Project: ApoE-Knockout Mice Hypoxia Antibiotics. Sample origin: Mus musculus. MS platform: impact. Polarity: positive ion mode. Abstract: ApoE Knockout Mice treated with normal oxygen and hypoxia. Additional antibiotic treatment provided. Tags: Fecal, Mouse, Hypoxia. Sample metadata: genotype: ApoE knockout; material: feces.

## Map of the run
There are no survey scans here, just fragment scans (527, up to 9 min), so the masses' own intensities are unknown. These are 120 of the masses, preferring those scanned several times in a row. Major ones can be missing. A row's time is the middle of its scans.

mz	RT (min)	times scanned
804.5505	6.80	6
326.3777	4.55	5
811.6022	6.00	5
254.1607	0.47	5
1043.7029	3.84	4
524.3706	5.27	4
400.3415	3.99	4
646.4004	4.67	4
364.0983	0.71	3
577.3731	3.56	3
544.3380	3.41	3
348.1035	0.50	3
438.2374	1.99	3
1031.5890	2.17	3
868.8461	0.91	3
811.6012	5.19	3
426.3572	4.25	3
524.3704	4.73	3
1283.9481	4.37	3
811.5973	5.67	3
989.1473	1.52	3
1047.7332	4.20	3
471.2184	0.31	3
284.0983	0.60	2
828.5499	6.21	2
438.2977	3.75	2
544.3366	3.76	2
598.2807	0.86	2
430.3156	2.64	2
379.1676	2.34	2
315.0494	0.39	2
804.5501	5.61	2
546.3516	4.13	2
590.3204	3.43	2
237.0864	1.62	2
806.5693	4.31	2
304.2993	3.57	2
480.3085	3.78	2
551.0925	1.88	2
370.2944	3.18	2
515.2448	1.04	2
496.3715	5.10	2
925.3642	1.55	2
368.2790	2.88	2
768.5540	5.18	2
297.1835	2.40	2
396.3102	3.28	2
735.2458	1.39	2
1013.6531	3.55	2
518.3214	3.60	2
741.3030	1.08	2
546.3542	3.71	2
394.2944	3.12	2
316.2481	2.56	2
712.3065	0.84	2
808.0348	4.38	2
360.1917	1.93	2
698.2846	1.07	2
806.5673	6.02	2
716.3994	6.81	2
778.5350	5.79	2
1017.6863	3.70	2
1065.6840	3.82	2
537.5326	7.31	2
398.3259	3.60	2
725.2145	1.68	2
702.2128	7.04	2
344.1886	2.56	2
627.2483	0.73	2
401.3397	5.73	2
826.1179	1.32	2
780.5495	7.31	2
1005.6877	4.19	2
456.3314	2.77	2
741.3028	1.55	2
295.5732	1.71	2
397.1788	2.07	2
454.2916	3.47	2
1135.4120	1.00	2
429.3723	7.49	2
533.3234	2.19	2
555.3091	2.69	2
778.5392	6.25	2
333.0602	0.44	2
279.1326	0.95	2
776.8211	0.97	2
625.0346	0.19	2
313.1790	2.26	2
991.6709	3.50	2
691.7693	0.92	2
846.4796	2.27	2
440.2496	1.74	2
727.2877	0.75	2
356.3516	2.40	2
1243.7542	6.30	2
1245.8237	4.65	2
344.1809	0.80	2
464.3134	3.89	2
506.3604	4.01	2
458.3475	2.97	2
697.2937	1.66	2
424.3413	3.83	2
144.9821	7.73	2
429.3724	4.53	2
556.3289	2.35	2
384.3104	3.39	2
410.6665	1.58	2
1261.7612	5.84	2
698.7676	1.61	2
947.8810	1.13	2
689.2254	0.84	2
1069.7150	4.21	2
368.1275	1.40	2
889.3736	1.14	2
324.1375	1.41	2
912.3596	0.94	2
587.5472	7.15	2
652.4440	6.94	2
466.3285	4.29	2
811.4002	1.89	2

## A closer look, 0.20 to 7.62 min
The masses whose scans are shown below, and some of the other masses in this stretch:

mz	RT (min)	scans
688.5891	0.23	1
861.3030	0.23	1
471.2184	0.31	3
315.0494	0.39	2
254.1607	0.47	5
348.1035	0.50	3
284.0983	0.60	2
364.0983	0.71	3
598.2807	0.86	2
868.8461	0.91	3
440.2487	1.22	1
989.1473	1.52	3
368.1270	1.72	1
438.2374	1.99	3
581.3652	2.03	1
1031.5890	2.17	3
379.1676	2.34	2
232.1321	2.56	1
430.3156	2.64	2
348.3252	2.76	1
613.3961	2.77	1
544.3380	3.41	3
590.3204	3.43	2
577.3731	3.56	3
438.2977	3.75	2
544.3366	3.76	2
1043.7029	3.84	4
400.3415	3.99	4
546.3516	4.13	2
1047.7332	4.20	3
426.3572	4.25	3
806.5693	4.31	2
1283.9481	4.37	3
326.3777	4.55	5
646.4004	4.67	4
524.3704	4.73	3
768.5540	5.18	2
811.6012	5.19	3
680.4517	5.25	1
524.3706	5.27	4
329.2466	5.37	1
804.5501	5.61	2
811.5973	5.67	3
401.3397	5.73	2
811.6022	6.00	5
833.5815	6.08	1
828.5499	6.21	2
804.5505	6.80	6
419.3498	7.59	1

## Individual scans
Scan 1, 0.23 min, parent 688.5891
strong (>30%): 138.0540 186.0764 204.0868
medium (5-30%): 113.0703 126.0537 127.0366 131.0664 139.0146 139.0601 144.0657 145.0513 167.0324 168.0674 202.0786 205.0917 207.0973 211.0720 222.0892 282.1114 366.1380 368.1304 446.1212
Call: Low-mass fragments fit 144.0657 C6H10NO3+, 113.0703 C5H9N2O+. Formula: undetermined. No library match.

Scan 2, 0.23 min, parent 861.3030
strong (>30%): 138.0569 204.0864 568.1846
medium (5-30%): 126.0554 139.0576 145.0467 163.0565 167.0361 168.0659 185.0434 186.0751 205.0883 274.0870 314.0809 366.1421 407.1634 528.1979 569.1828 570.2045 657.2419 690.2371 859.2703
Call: Low-mass fragments fit 168.0659 C8H10NO3+, 126.0554 C6H8NO2+. Formula: undetermined. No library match.

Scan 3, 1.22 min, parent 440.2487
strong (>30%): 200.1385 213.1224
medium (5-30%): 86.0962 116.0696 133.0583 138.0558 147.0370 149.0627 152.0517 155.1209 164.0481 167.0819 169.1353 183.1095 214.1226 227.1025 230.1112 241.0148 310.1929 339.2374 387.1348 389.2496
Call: Low-mass fragments fit 116.0696 C5H10NO2+, 86.0962 C5H12N+. Possible markers: 86.0962 (leucine or isoleucine immonium). Formula: undetermined. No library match.

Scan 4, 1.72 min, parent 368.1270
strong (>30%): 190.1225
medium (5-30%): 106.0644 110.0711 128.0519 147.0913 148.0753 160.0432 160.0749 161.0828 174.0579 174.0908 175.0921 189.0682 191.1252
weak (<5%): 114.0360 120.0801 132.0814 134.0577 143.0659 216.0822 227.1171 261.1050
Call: Tentative composition C16H22N3O5S+. Confidence 0.68.
Peak formulas, by exact mass: m/z 106.0644 C7H8N+; m/z 110.0711 C5H8N3+; m/z 114.0360 C5H8NS+; m/z 128.0519 C6H10NS+; m/z 147.0913 C9H11N2+; m/z 148.0753 C9H10NO+; m/z 160.0749 C10H10NO+; m/z 174.0579 C7H12NO2S+; m/z 174.0908 C11H12NO+; m/z 190.1225 C12H16NO+
Candidates for C16H21N3O5S [M+H]+, with the chance of each: 0.39 CC1(C)SC(C(NC(=O)C(N)c2ccccc2)C(=O)O)NC1C(=O)O; 0.03 CC1(C)SC(C(NC(=O)C(N)c2ccccc2)C2OO2)NC1C(=O)O; 0.03 CC(C)(S)C(N=CC(NC(=O)C(N)c1ccccc1)C(=O)O)C(=O)O (in silico); 0.55 not listed

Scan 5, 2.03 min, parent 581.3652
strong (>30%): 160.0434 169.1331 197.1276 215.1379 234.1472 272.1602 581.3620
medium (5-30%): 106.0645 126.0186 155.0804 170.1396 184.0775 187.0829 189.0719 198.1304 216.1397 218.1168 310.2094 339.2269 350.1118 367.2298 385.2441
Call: Tentative composition C28H49N6O7+. Confidence 0.59.
Peak formulas, by exact mass: m/z 106.0645 C7H8N+; m/z 126.0186 C5H4NO3+; m/z 155.0804 C7H11N2O2+; m/z 169.1331 C9H17N2O+; m/z 170.1396 C7H16N5+; m/z 197.1276 C10H17N2O2+; m/z 215.1379 C10H19N2O3+; m/z 218.1168 C13H16NO2+; m/z 234.1472 C14H20NO2+; m/z 272.1602 C12H22N3O4+; m/z 339.2269 C18H31N2O4+; m/z 385.2441 C18H33N4O5+; m/z 581.3620 precursor
Candidates for C28H48N6O7 [M+H]+, with the chance of each: 0.34 CC(C)CC(NC(=O)C(NC(=O)C1CCCN1)C(C)C)C(=O)NCC(=O)N1CCCC1C(=O)NC(C(=O)O)C(C)C; 0.66 not listed

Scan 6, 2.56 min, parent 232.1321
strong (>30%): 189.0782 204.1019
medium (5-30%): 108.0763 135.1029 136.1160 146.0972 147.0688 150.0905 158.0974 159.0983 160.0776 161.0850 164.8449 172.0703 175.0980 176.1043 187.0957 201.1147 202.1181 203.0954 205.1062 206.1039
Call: C14H18NO2+; most likely C14H17NO2 as [M+H]+. No structure assigned. This scan alone may not settle the call. Confidence 0.72.
Peak formulas, by exact mass: m/z 150.0905 C9H12NO+ (C5H6O lost); m/z 175.0980 C11H13NO+•; m/z 189.0782 C11H11NO2+•; m/z 201.1147 C13H15NO+•; m/z 204.1019 C12H14NO2+ (C2H4 lost)

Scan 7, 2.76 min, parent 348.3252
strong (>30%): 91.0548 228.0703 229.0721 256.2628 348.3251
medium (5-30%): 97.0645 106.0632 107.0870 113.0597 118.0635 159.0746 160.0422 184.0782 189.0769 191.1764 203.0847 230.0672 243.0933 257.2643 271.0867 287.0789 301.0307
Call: Tentative composition C23H42NO+. This scan alone may not settle the call. Much of the strong signal is not assigned to this ion.

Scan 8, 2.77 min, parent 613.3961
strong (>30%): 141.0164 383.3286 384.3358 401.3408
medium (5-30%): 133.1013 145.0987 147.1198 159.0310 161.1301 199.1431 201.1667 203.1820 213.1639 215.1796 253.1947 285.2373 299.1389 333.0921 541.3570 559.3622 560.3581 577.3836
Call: Tentative composition C33H57O10+.

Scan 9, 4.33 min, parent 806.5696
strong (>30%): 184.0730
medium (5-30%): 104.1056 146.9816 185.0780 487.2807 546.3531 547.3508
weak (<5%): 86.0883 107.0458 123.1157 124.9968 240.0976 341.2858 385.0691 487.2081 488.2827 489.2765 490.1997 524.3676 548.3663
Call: Likely the lipid PC 38:6 (C46H80NO8P, [M+H]+). This scan alone may not settle the call. Confidence 0.72.
Peak formulas, by exact mass: m/z 104.1056 C5H14NO+; m/z 184.0730 C5H15NO4P+; m/z 487.2807 C25H44O7P+; m/z 546.3531 C28H53NO7P+; m/z 547.3508 C32H52O5P+

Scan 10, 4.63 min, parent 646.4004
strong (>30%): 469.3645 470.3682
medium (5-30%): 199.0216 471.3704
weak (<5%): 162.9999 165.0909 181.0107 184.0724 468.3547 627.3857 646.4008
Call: Formula: undetermined. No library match.

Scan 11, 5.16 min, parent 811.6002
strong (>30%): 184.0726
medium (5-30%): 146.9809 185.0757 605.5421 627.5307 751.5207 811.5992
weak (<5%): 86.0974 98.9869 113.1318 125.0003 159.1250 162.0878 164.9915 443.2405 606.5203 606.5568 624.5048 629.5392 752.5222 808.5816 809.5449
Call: Likely the lipid PC 38:4 (C46H84NO8P, [M+H]+). The selected precursor is its M+1 isotope peak. Confidence 0.71.

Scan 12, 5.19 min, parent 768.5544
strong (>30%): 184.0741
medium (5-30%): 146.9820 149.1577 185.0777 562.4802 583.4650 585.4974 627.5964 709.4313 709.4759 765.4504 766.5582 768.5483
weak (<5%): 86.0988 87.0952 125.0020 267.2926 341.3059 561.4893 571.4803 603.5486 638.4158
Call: Tentative composition C43H79NO8P+.
Peak formulas, by exact mass: m/z 562.4802 C35H64NO4+; m/z 583.4650 C31H68O7P+; m/z 638.4158 C35H61NO7P+; m/z 709.4759 C40H70O8P+ (C3H9N lost); m/z 768.5483 precursor

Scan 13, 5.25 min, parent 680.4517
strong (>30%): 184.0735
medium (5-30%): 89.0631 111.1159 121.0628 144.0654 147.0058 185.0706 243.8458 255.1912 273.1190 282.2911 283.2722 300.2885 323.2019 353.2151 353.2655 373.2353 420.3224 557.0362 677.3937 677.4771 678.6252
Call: Tentative composition C34H67NO10P+. This scan alone may not settle the call. Confidence 0.86.
Peak formulas, by exact mass: m/z 111.1159 C8H15+; m/z 144.0654 C6H10NO3+; m/z 184.0735 C5H15NO4P+; m/z 300.2885 C18H38NO2+; m/z 353.2655 C21H37O4+; m/z 420.3224 C22H47NO4P+

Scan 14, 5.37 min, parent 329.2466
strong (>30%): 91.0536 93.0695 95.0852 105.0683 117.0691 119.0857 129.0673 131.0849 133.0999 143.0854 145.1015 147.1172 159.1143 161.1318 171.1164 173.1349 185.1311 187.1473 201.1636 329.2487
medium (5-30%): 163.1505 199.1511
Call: Low-mass fragments fit 171.1164 C13H15+, 161.1318 C12H17+, 147.1172 C11H15+, 145.1015 C11H13+, 143.0854 C11H11+, 133.0999 C10H13+, 131.0849 C10H11+, 119.0857 C9H11+, 117.0691 C9H9+, 95.0852 C7H11+, 93.0695 C7H9+, 91.0536 C7H7+. Possible markers: 91.0536 (benzyl or tropylium). Formula: undetermined. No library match.

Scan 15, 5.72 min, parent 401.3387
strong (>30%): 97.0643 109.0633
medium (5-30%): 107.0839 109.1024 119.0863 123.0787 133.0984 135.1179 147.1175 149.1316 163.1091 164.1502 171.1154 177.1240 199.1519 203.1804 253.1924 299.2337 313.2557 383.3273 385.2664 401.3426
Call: The ion is C27H45O2+. This scan alone may not settle the call.

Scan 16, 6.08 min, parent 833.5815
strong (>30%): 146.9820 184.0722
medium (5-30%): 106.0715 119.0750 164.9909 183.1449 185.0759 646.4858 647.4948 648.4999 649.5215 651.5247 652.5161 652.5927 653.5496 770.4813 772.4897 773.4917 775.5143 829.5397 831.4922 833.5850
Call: Tentative composition C47H82N2O8P+.
Peak formulas, by exact mass: m/z 184.0722 C5H15NO4P+; m/z 775.5143 C44H74NO8P+•; m/z 833.5850 precursor

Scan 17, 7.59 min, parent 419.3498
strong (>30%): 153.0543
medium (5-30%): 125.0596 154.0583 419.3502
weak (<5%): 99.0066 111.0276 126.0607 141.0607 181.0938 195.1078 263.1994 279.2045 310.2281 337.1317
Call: Low-mass fragments fit 153.0543 C8H9O3+, 125.0596 C7H9O2+. Formula: undetermined. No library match.

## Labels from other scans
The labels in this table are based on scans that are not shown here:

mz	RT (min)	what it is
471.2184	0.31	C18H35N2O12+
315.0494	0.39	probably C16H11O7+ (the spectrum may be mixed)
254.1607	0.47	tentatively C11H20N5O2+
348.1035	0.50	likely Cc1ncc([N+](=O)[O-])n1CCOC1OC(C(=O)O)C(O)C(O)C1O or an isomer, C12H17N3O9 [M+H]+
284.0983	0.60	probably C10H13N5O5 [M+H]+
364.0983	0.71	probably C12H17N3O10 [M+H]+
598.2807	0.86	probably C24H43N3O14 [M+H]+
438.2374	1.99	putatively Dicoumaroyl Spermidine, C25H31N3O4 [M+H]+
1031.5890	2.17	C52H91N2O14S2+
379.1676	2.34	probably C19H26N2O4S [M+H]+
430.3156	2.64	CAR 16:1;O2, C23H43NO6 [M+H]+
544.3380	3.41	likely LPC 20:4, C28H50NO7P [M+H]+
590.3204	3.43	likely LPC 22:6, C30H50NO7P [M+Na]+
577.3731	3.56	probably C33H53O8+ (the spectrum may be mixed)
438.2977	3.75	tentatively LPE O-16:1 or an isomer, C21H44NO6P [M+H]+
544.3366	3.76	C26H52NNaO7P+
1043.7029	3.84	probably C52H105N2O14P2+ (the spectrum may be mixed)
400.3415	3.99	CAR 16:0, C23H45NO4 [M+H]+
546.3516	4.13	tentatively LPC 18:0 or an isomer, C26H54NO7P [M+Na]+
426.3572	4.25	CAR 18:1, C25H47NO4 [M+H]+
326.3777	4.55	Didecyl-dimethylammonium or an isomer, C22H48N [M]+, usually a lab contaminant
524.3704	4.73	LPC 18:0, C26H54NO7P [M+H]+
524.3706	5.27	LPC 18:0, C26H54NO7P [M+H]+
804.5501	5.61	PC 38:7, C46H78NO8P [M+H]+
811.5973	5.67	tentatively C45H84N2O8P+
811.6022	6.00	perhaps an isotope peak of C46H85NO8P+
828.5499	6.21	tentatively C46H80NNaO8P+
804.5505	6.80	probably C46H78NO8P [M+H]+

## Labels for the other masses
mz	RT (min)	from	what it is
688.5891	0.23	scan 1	unknown
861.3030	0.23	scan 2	unknown
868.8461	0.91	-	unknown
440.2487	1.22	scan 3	unknown
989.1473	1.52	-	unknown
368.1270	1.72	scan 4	tentatively C16H22N3O5S+
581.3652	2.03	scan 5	tentatively C28H49N6O7+
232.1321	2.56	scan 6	probably C14H17NO2 [M+H]+
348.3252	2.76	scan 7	tentatively C23H42NO+ (the spectrum may be mixed)
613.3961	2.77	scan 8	tentatively C33H57O10+
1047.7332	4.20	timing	probably [2M+H]+ of the molecule that gives 546.3516 (tentatively LPC 18:0 or an isomer)
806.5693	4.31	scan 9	likely PC 38:6, C46H80NO8P [M+H]+
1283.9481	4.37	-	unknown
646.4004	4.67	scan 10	unknown
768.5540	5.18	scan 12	tentatively C43H79NO8P+
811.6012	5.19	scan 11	perhaps an isotope peak of C46H85NO8P+
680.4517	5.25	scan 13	tentatively C34H67NO10P+
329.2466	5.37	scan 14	unknown
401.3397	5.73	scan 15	probably C27H45O2+
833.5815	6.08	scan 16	tentatively C47H82N2O8P+
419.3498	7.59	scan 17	unknown

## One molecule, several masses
- At 4.13 min, 2 masses probably come from one molecule, tentatively LPC 18:0 or an isomer (C26H54NO7P): 546.3516 [M+Na]+ and 1047.7332 [2M+H]+.